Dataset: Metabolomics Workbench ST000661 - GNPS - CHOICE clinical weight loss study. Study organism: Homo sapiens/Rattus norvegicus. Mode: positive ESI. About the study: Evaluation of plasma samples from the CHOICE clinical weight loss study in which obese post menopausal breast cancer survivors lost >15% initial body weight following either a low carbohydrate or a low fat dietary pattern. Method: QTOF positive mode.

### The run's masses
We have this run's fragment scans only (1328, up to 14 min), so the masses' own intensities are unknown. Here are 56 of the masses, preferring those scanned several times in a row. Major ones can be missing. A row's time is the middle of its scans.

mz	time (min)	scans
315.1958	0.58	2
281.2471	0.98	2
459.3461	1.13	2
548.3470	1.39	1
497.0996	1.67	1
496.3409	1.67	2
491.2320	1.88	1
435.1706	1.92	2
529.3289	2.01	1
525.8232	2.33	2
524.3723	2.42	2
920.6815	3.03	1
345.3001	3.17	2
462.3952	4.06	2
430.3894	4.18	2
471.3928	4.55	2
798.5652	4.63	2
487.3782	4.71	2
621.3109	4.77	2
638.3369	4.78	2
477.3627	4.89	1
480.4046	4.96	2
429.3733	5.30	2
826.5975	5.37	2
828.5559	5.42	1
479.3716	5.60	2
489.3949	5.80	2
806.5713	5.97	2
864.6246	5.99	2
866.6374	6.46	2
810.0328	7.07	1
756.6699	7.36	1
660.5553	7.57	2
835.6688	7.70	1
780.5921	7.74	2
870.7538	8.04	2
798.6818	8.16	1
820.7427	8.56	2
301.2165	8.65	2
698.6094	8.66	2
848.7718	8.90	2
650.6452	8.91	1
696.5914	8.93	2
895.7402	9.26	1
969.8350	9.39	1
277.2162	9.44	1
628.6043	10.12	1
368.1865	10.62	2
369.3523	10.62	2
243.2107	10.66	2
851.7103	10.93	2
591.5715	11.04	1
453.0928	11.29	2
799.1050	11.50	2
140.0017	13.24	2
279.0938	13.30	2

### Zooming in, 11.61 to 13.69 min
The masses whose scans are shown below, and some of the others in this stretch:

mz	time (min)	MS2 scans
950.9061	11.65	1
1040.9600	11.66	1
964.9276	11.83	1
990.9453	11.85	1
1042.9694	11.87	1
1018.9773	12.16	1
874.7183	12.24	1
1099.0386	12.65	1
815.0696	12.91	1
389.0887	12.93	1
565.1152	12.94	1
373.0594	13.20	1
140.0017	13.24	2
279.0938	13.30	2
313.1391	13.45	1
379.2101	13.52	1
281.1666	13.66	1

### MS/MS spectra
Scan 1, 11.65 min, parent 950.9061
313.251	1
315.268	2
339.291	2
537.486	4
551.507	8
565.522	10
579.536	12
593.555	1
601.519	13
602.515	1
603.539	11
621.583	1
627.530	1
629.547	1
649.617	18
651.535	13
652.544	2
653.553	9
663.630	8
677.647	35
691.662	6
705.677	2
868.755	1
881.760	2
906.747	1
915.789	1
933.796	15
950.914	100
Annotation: Tentative composition C60H120NO6+.
Peaks: m/z 315.268 C22H35O+ | m/z 339.291 C21H39O3+ | m/z 537.486 C34H65O4+ | m/z 551.507 C35H67O4+ | m/z 565.522 C36H69O4+ | m/z 579.536 C37H71O4+ | m/z 649.617 C42H81O4+ | m/z 663.630 C43H83O4+ | m/z 677.647 C44H85O4+ | m/z 691.662 C45H87O4+ | m/z 705.677 C46H89O4+ | m/z 950.914 C60H120NO6+ precursor

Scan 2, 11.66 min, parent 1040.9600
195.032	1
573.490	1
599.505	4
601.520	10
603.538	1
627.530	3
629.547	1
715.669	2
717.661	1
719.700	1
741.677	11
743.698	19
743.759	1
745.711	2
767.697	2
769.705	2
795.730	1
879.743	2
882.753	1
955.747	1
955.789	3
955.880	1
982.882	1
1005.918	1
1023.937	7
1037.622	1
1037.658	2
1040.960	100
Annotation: The ion is C67H126NO6+. Confidence 0.94.
Peaks: m/z 573.490 C37H65O4+ | m/z 599.505 C39H67O4+ | m/z 601.520 C39H69O4+ | m/z 603.538 C39H71O4+ | m/z 741.677 C49H89O4+ | m/z 745.711 C49H93O4+ | m/z 767.697 C51H91O4+ | m/z 769.705 C51H93O4+ | m/z 955.880 C66H115O3+ | m/z 982.882 C63H116NO6+ loss of C4H10 | m/z 1005.918 C67H121O5+ loss of H2O + NH3 | m/z 1023.937 C67H123O6+ loss of NH3 | m/z 1040.960 C67H126NO6+ precursor

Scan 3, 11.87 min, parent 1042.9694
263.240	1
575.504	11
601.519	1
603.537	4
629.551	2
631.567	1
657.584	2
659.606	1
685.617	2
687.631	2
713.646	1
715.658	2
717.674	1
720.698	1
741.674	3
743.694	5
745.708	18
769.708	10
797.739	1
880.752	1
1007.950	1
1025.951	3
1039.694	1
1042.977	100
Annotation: Tentative composition C67H128NO6+.
Peaks: m/z 575.504 C37H67O4+ | m/z 601.519 C39H69O4+ | m/z 603.537 C39H71O4+ | m/z 629.551 C41H73O4+ | m/z 631.567 C41H75O4+ | m/z 657.584 C43H77O4+ | m/z 685.617 C45H81O4+ | m/z 687.631 C45H83O4+ | m/z 713.646 C47H85O4+ | m/z 715.658 C47H87O4+ | m/z 741.674 C49H89O4+ | m/z 743.694 C49H91O4+ | m/z 745.708 C49H93O4+ | m/z 769.708 C51H93O4+ | m/z 797.739 C53H97O4+ | m/z 1025.951 C67H125O6+ loss of NH3 | m/z 1042.977 C67H128NO6+ precursor

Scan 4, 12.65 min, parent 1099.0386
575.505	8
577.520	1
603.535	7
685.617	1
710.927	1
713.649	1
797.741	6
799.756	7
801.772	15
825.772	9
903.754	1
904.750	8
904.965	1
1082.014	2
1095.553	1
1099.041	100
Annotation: Tentative composition C71H136NO6+.
Peaks: m/z 797.741 C53H97O4+ | m/z 799.756 C53H99O4+ | m/z 801.772 C53H101O4+ | m/z 825.772 C55H101O4+ | m/z 1082.014 C71H133O6+ loss of NH3 | m/z 1099.041 C71H136NO6+ precursor

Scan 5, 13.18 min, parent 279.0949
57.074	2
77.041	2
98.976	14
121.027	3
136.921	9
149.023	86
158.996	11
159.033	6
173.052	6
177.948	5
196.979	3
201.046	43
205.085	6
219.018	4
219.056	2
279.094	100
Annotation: The ion is C18H16OP+.

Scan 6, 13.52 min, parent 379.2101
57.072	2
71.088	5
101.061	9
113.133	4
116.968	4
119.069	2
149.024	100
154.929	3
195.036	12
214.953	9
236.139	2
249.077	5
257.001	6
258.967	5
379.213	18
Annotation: Tentative composition C21H31O6+. Confidence 0.59. Class: Benzene and substituted derivatives.
Peaks: m/z 101.061 C5H9O2+ | m/z 149.024 C8H5O3+ | m/z 249.077 C13H13O5+ loss of C8H18O | m/z 379.213 C21H31O6+ precursor

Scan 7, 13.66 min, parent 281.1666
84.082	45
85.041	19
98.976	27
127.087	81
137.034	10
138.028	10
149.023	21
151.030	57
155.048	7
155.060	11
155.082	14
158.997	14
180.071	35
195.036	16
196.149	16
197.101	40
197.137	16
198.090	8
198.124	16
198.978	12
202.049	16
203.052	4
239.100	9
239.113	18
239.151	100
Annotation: Low-mass fragments fit 84.082 C5H10N+. No confident formula. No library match.

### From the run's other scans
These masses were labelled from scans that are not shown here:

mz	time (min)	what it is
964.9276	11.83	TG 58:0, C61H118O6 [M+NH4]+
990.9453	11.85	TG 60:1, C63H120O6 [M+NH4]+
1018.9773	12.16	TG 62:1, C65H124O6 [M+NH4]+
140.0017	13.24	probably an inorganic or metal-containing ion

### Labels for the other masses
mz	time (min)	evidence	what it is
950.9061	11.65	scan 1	tentatively C60H120NO6+
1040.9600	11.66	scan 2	C67H126NO6+
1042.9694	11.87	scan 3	tentatively C67H128NO6+
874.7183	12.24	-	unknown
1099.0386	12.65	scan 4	tentatively C71H136NO6+
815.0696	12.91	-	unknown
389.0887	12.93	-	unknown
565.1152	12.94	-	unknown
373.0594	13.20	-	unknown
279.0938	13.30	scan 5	probably C18H16OP+
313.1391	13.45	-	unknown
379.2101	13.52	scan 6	tentatively C21H31O6+
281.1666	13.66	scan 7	unknown